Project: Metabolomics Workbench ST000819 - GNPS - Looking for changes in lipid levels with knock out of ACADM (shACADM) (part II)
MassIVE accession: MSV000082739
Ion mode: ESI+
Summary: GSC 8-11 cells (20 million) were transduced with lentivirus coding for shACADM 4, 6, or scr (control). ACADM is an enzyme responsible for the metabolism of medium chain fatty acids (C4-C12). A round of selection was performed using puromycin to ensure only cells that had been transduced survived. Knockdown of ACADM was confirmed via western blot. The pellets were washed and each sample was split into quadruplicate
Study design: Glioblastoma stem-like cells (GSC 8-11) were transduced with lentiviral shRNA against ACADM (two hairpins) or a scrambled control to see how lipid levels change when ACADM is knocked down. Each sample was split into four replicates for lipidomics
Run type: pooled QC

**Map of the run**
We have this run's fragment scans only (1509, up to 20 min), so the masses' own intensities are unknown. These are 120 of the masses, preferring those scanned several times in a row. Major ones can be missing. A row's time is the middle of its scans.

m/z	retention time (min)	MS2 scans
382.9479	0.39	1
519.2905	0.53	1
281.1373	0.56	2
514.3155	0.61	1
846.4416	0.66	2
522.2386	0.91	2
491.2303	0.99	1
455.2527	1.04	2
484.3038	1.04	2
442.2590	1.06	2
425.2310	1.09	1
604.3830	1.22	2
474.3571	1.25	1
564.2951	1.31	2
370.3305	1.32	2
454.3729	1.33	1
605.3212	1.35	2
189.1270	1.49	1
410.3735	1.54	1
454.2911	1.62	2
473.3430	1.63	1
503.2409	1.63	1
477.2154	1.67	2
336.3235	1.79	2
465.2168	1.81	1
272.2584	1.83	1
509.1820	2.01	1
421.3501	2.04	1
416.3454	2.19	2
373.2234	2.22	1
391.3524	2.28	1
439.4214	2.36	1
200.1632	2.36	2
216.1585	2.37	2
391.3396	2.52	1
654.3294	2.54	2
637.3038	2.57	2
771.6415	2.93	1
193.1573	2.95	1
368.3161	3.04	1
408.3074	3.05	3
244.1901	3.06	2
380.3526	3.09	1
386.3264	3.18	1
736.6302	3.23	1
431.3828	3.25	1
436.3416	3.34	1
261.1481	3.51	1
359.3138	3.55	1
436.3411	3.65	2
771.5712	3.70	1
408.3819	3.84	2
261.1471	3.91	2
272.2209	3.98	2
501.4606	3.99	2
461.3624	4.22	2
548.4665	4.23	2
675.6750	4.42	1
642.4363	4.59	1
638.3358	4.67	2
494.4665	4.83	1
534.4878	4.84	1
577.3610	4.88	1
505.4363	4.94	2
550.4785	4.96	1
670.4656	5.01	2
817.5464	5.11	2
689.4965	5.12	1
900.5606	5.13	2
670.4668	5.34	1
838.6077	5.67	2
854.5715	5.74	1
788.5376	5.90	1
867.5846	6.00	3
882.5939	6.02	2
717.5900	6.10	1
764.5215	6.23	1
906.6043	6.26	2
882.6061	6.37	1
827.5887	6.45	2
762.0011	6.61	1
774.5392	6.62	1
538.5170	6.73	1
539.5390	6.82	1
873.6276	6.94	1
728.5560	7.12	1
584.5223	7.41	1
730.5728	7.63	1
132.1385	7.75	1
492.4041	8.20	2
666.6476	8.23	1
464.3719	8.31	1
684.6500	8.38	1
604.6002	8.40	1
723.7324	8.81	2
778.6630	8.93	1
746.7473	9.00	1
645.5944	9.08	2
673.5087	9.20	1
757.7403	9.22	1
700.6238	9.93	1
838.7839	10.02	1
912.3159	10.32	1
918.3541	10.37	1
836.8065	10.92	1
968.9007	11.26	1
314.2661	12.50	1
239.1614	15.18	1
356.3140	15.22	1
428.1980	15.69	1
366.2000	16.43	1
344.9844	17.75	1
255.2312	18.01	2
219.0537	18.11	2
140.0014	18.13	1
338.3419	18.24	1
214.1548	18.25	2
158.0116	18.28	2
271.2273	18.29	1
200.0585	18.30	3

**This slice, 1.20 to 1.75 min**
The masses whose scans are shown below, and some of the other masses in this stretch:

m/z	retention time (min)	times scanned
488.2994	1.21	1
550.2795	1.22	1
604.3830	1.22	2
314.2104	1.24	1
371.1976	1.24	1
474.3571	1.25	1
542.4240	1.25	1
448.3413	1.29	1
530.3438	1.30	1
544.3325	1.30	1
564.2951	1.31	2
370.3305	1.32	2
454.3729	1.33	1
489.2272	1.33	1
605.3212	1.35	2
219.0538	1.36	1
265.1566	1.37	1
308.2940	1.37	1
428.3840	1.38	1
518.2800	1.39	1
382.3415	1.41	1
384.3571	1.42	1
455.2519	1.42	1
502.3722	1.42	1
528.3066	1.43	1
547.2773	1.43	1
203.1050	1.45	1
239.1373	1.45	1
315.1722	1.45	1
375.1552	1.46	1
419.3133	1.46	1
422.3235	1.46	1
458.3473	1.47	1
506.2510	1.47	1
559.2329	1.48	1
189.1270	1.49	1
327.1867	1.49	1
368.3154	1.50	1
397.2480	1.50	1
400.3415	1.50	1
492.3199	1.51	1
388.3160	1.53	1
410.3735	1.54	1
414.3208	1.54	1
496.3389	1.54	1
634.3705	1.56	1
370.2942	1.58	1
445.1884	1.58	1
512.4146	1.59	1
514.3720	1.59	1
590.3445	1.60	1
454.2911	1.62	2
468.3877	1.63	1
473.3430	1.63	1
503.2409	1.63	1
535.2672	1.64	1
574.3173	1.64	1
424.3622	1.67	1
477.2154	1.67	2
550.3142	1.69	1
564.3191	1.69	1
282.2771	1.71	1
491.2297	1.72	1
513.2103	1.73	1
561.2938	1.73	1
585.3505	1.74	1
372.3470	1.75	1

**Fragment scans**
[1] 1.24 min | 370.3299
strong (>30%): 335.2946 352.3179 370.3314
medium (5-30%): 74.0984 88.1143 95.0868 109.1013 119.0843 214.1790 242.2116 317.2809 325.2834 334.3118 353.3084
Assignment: Ion C22H44NO3+, likely [M+H]+ of C22H43NO3; structure open.
Peak assignments:
  370.3314 = C22H44NO3+ (precursor)
  352.3179 = C22H42NO2+
  335.2946 = C22H39O2+
  334.3118 = C22H40NO+
  317.2809 = C22H37O+
  242.2116 = C14H28NO2+
  214.1790 = C12H24NO2+
  119.0843 = C9H11+
  109.1013 = C8H13+

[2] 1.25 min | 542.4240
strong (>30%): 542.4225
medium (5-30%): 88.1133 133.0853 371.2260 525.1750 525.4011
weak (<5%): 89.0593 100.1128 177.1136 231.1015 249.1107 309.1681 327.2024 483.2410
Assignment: Best ion formula, uncertain: C27H60NO9+.
Peak assignments:
  542.4225 = C27H60NO9+ (precursor)
  525.4011 = C27H57O9+
  371.2260 = C16H35O9+
  327.2024 = C14H31O8+
  133.0853 = C6H13O3+
  89.0593 = C4H9O2+

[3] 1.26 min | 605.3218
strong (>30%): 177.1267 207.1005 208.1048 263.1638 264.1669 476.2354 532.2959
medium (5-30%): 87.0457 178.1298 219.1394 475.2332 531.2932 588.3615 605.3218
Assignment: Best ion formula, uncertain: C35H45N2O7+. This ion alone may not settle the call.
Peak assignments:
  605.3218 = C35H45N2O7+ (precursor)
  263.1638 = C16H23O3+
  219.1394 = C14H19O2+
  207.1005 = C12H15O3+
  177.1267 = C12H17O+

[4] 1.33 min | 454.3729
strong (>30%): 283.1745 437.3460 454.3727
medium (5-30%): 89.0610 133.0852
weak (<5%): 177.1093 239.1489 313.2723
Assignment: Tentatively CCCCCCCCCCCOCCOCCOCCOCCOCCOCCO or a related isomer (C23H48O7, [M+NH4]+). Likely class: Organooxygen compounds.
Peak assignments:
  454.3727 = C23H52NO7+ (precursor)
  437.3460 = C23H49O7+
  283.1745 = C12H27O7+
  239.1489 = C10H23O6+
  133.0852 = C6H13O3+
Candidates for C23H48O7 [M+NH4]+, with the chance of each:
  CCCCCCCCCCCOCCOCCOCCOCCOCCOCCO, p=0.39
  CCCCCCCCCC(C)OCCOCCOCCOCCOCCOCCO (in silico), p=0.03
  other, p=0.58

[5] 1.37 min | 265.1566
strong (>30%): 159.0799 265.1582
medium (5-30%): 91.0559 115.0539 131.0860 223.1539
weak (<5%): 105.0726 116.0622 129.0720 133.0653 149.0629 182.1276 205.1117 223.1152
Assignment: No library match. Ranked ion formulas (unconfirmed): C19H21O+, score 0.49. By mass alone: 131.0860 C10H11+, 115.0539 C9H7+.

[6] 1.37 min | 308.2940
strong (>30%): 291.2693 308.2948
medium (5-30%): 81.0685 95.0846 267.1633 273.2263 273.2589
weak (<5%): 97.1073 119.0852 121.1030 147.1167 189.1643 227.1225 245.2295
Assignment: Composition C20H38NO+; not identified further.
Peak assignments:
  308.2948 = C20H38NO+ (precursor)
  291.2693 = C20H35O+
  273.2589 = C20H33+
  147.1167 = C11H15+
  119.0852 = C9H11+
  95.0846 = C7H11+
  81.0685 = C6H9+

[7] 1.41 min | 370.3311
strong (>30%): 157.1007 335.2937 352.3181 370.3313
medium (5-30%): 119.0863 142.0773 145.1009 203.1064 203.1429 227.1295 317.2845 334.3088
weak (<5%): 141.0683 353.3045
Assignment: Composition C22H44NO3+; not identified further.
Peak assignments:
  370.3313 = C22H44NO3+ (precursor)
  353.3045 = C22H41O3+
  352.3181 = C22H42NO2+
  335.2937 = C22H39O2+
  334.3088 = C22H40NO+
  317.2845 = C22H37O+
  203.1429 = C14H19O+
  157.1007 = C12H13+
  145.1009 = C11H13+
  119.0863 = C9H11+

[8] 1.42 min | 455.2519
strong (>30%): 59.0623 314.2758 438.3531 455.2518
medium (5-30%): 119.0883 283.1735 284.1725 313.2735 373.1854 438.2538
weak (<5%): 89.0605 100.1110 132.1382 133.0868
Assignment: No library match. Formula: undetermined. By mass alone: 132.1382 C7H18NO+, 100.1110 C6H14N+, 89.0605 C4H9O2+.

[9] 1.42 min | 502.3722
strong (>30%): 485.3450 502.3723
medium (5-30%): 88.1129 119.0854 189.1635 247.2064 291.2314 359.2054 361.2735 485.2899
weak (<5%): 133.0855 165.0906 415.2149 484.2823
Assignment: Composition C27H52NO7+; not identified further.
Peak assignments:
  502.3723 = C27H52NO7+ (precursor)
  485.3450 = C27H49O7+
  359.2054 = C18H31O7+
  247.2064 = C17H27O+
  189.1635 = C14H21+
  165.0906 = C10H13O2+
  119.0854 = C9H11+

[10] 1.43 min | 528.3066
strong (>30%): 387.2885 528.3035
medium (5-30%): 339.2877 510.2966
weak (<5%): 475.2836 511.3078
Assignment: Level 3: LPE 22:5 | C27H46NO7P | [M+H]+.
Peak assignments:
  528.3035 = C27H47NO7P+ (precursor)
  510.2966 = C27H45NO6P+
  475.2836 = C24H44O7P+
  387.2885 = C25H39O3+
  339.2877 = C21H39O3+

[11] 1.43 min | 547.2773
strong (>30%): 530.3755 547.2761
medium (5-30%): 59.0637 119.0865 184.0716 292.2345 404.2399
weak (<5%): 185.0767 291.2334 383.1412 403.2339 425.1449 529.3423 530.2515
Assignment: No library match. Formula: undetermined. Neutral losses: NH3 to 530.2515. By mass alone: 119.0865 C9H11+.

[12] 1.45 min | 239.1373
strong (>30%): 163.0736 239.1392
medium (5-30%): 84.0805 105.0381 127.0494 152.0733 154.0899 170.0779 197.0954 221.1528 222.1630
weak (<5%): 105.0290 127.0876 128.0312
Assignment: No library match. Formula: undetermined. By mass alone: 127.0876 C6H11N2O+, 84.0805 C5H10N+.

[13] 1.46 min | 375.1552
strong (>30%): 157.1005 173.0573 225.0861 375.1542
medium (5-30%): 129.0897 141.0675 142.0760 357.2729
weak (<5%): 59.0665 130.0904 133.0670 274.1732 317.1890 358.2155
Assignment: Ion C22H24NaO4+, likely [M+Na]+ of C22H24O4; structure open.
Peak assignments:
  375.1542 = C22H24NaO4+ (precursor)
  173.0573 = C9H10NaO2+
  157.1005 = C12H13+
  129.0897 = C7H13O2+

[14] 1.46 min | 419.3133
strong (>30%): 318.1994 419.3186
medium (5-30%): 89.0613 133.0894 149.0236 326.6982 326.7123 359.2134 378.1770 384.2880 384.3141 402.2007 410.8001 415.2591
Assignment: Best ion formula, uncertain: C26H43O4+. This spectrum alone may not be enough to confirm it.

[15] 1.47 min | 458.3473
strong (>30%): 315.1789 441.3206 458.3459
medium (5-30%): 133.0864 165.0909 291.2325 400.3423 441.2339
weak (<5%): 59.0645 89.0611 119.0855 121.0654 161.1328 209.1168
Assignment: Composition C25H48NO6+; not identified further. Likely class: Benzene and substituted derivatives.
Peak assignments:
  458.3459 = C25H48NO6+ (precursor)
  441.3206 = C25H45O6+
  400.3423 = C23H46NO4+
  315.1789 = C16H27O6+
  209.1168 = C12H17O3+
  165.0909 = C10H13O2+
  121.0654 = C8H9O+
  119.0855 = C9H11+

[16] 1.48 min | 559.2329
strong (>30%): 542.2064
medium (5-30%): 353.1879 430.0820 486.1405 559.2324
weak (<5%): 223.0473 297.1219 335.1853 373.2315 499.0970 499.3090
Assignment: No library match. Ranked ion formulas (unconfirmed): C31H35ClF3N2O2+, score 0.15; C30H35F3N2O3P+, score 0.12. Neutral losses: NH3 to 542.2064.

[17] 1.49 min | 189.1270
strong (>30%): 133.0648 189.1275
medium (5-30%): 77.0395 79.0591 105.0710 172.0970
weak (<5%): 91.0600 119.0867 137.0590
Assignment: Composition C13H17O+; not identified further.
Peak assignments:
  189.1275 = C13H17O+ (precursor)
  133.0648 = C9H9O+
  105.0710 = C8H9+
  77.0395 = C6H5+
Candidates for C13H16O [M+H]+, with the chance of each:
  1-(4-ethylphenyl)-3-methylbut-2-en-1-one, CCc1ccc(C(=O)C=C(C)C)cc1, p=0.12
  other, p=0.88

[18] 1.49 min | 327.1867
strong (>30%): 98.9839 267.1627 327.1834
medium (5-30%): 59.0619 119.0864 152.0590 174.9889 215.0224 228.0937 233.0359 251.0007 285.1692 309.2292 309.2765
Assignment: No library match. Formula: undetermined. By mass alone: 119.0864 C9H11+.

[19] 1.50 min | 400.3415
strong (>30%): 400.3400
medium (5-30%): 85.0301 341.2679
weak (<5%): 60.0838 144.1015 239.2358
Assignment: CAR 16:0, C23H46NO4, [M]+ (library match). The spectrum gives chain length, not branching or attachment site. Compound class: acylcarnitine.
Peak assignments:
  400.3400 = C23H46NO4+ (precursor)
  341.2679 = C20H37O4+
  239.2358 = C16H31O+
  144.1015 = C7H14NO2+

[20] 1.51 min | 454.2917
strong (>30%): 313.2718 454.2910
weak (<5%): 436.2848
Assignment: Lipid: LPE 16:0 (C21H44NO7P, [M+H]+).
Peak assignments:
  454.2910 = C21H45NO7P+ (precursor)
  313.2718 = C19H37O3+

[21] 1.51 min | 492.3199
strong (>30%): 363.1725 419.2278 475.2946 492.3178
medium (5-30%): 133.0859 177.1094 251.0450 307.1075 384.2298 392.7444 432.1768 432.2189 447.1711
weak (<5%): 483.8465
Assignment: [M+NH4]+ of C28H43O4P, probably bis(2,4-ditert-butylphenyl) hydrogen phosphate, CC(C)(C)c1ccc(OP(=O)(O)Oc2ccc(C(C)(C)C)cc2C(C)(C)C)c(C(C)(C)C)c1. Likely class: Organic phosphoric acids and derivatives.
Peak assignments:
  492.3178 = C28H47NO4P+ (precursor)
  475.2946 = C28H44O4P+
  384.2298 = C20H35NO4P+
  363.1725 = C20H28O4P+
  307.1075 = C16H20O4P+
  251.0450 = C12H12O4P+
Candidates for C28H43O4P [M+NH4]+, with the chance of each:
  bis(2,4-ditert-butylphenyl) hydrogen phosphate, CC(C)(C)c1ccc(OP(=O)(O)Oc2ccc(C(C)(C)C)cc2C(C)(C)C)c(C(C)(C)C)c1, p=0.71
  other, p=0.29

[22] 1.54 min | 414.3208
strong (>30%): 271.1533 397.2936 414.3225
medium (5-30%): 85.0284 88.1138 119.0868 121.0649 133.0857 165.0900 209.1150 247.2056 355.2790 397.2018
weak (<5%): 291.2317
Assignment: Ion C23H44NO5+, likely [M+NH4]+ of C23H40O5; structure open.
Peak assignments:
  414.3225 = C23H44NO5+ (precursor)
  397.2936 = C23H41O5+
  271.1533 = C14H23O5+
  165.0900 = C10H13O2+
  121.0649 = C8H9O+
  85.0284 = C4H5O2+
Candidates for C23H40O5 [M+NH4]+, with the chance of each:
  CCCCCCC(C)(C)c1ccc(OCCOCCOCCOCCO)cc1, p=0.31
  nonoxynol 4, CCCCCCCCCc1ccc(OCCOCCOCCOCCO)cc1, p=0.18
  CC(C)CCCCCCc1ccc(OCCOCCOCCOCCO)cc1, p=0.05
  CCCCCC(C)(CC)c1ccc(OCCOCCOCCOCCO)cc1, p=0.03
  other, p=0.43

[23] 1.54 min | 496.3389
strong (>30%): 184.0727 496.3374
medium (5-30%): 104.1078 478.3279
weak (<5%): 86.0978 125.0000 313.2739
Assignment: LPC 16:0, C24H50NO7P, [M+H]+; lysophosphatidylcholine by its class-specific fragments.
Peak assignments:
  496.3374 = C24H51NO7P+ (precursor)
  478.3279 = C24H49NO6P+
  313.2739 = C19H37O3+
  184.0727 = C5H15NO4P+
  125.0000 = C2H6O4P+
  104.1078 = C5H14NO+

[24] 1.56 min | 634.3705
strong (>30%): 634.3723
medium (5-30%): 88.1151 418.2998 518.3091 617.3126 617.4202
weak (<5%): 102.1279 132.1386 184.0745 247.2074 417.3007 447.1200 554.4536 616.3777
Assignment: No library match. Formula: undetermined. By mass alone: 132.1386 C7H18NO+, 102.1279 C6H16N+.

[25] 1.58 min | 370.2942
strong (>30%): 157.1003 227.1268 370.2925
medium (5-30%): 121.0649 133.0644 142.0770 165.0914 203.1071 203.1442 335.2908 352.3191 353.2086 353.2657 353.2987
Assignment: Best ion formula, uncertain: C21H40NO4+.
Peak assignments:
  370.2925 = C21H40NO4+ (precursor)
  353.2657 = C21H37O4+
  227.1268 = C12H19O4+
  203.1442 = C14H19O+
  203.1071 = C13H15O2+
  165.0914 = C10H13O2+
  157.1003 = C12H13+
  133.0644 = C9H9O+
  121.0649 = C8H9O+
Candidates for C21H36O4 [M+NH4]+, with the chance of each:
  2-[2-[2-(4-nonylphenoxy)ethoxy]ethoxy]ethanol, CCCCCCCCCc1ccc(OCCOCCOCCO)cc1, p=0.21
  CCCCCCC(C)(C)c1ccc(OCCOCCOCCO)cc1, p=0.04
  other, p=0.75

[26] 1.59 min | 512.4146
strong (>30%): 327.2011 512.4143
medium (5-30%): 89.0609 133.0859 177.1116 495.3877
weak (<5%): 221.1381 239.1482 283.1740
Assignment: Ion C26H58NO8+, likely [M+NH4]+ of C26H54O8; structure open. Likely class: Organooxygen compounds.
Peak assignments:
  512.4143 = C26H58NO8+ (precursor)
  495.3877 = C26H55O8+
  327.2011 = C14H31O8+
  283.1740 = C12H27O7+
  221.1381 = C10H21O5+
  177.1116 = C8H17O4+
  133.0859 = C6H13O3+
  89.0609 = C4H9O2+
Candidates for C26H54O8 [M+NH4]+, with the chance of each:
  Dodecylheptaglycol, CCCCCCCCCCCCOCCOCCOCCOCCOCCOCCOCCO, p=0.18
  CCCCCCCCCCC(C)OCCOCCOCCOCCOCCOCCOCCO (in silico), p=0.07
  CCCCCCCC(CCCC)OCCOCCOCCOCCOCCOCCOCCO, p=0.06
  other, p=0.69

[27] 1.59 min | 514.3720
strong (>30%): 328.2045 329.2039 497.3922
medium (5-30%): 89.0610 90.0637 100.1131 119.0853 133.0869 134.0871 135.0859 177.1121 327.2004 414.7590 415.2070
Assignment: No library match. Formula: undetermined. By mass alone: 119.0853 C9H11+, 100.1131 C6H14N+.

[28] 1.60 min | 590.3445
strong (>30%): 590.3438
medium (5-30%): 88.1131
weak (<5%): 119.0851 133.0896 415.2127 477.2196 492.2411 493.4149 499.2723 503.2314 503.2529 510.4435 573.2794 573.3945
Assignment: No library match. Formula: undetermined. By mass alone: 119.0851 C9H11+, 88.1131 C5H14N+.

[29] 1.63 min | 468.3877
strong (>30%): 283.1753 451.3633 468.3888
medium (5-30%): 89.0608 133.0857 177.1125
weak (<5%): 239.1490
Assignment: Ion C24H54NO7+, likely [M+NH4]+ of C24H50O7; structure open. Likely class: Organooxygen compounds.
Peak assignments:
  468.3888 = C24H54NO7+ (precursor)
  451.3633 = C24H51O7+
  283.1753 = C12H27O7+
  239.1490 = C10H23O6+
Candidates for C24H50O7 [M+NH4]+, with the chance of each:
  Hexaethylene glycol monododecyl ether, CCCCCCCCCCCCOCCOCCOCCOCCOCCOCCO, p=0.45
  CCCCCCCCCCC(C)OCCOCCOCCOCCOCCOCCO (in silico), p=0.04
  CCCCCCCC(CCCC)OCCOCCOCCOCCOCCOCCO, p=0.03
  other, p=0.48

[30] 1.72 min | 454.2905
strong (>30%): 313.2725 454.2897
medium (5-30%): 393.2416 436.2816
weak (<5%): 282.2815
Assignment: [M+H]+ of LPE 16:0, C21H44NO7P (rule-based lipid annotation). Branching and the place of the chain on the backbone are not determined.
Peak assignments:
  454.2897 = C21H45NO7P+ (precursor)
  436.2816 = C21H43NO6P+
  393.2416 = C19H38O6P+
  313.2725 = C19H37O3+

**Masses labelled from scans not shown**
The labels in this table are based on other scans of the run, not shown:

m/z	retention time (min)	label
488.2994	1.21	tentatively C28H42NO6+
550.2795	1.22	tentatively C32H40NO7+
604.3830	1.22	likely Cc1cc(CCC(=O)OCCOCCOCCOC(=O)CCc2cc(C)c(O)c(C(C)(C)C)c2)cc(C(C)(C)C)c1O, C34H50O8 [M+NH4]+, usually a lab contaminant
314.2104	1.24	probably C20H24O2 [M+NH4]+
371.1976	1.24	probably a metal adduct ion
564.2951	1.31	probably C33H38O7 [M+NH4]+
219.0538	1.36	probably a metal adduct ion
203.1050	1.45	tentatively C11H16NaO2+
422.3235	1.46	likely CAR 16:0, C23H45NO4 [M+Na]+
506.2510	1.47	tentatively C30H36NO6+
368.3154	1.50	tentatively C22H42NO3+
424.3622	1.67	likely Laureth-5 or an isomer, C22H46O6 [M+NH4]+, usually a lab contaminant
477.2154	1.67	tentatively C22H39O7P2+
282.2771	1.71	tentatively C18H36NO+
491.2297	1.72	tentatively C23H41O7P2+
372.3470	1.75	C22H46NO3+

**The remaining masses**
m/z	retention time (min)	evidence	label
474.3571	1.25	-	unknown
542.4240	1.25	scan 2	tentatively C27H60NO9+
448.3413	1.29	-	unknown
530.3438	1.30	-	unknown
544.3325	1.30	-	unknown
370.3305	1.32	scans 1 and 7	probably C22H43NO3 [M+H]+
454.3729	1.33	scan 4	tentatively CCCCCCCCCCCOCCOCCOCCOCCOCCOCCO or an isomer, C23H48O7 [M+NH4]+, usually a lab contaminant
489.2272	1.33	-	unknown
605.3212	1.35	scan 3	tentatively C35H45N2O7+
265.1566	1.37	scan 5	unknown
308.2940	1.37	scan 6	C20H38NO+
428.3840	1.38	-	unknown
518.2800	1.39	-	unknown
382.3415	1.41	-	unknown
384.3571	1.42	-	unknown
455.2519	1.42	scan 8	unknown
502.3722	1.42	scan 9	C27H52NO7+
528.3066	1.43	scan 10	LPE 22:5, C27H46NO7P [M+H]+
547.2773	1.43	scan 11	unknown
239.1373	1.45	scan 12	unknown
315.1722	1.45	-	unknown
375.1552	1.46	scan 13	probably C22H24O4 [M+Na]+
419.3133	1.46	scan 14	tentatively C26H43O4+
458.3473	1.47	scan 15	C25H48NO6+
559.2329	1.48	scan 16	unknown
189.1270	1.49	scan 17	C13H17O+
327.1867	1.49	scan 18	unknown
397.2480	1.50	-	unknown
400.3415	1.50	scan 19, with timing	putatively CAR 16:0, C23H46NO4 [M]+, though it may just be [M+H]+ of the molecule that gives 422.3235 (likely CAR 16:0)
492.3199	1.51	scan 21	likely bis(2,4-ditert-butylphenyl) hydrogen phosphate, C28H43O4P [M+NH4]+, usually a lab contaminant
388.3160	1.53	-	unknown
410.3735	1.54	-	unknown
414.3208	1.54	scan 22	probably C23H40O5 [M+NH4]+
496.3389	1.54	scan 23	LPC 16:0, C24H50NO7P [M+H]+
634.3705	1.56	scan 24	unknown
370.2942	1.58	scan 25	tentatively C21H40NO4+
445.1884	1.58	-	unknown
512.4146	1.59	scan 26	probably C26H54O8 [M+NH4]+, in a PEG-type series, so probably a contaminant
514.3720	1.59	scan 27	unknown
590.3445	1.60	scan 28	unknown
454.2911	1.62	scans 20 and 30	LPE 16:0, C21H44NO7P [M+H]+
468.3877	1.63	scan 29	probably C24H50O7 [M+NH4]+, in a PEG-type series, so probably a contaminant
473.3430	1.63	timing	probably [M+Na]+ of the molecule that gives 468.3877 (C24H50O7), in a PEG-type series, so probably a contaminant
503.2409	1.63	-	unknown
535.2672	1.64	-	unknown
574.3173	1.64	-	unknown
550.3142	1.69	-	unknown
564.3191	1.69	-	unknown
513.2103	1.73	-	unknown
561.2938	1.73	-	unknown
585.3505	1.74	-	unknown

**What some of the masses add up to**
- At 1.63 min, 2 masses probably come from one molecule, C24H50O7, in a PEG-type series, so probably a contaminant: 468.3877 [M+NH4]+ and 473.3430 [M+Na]+.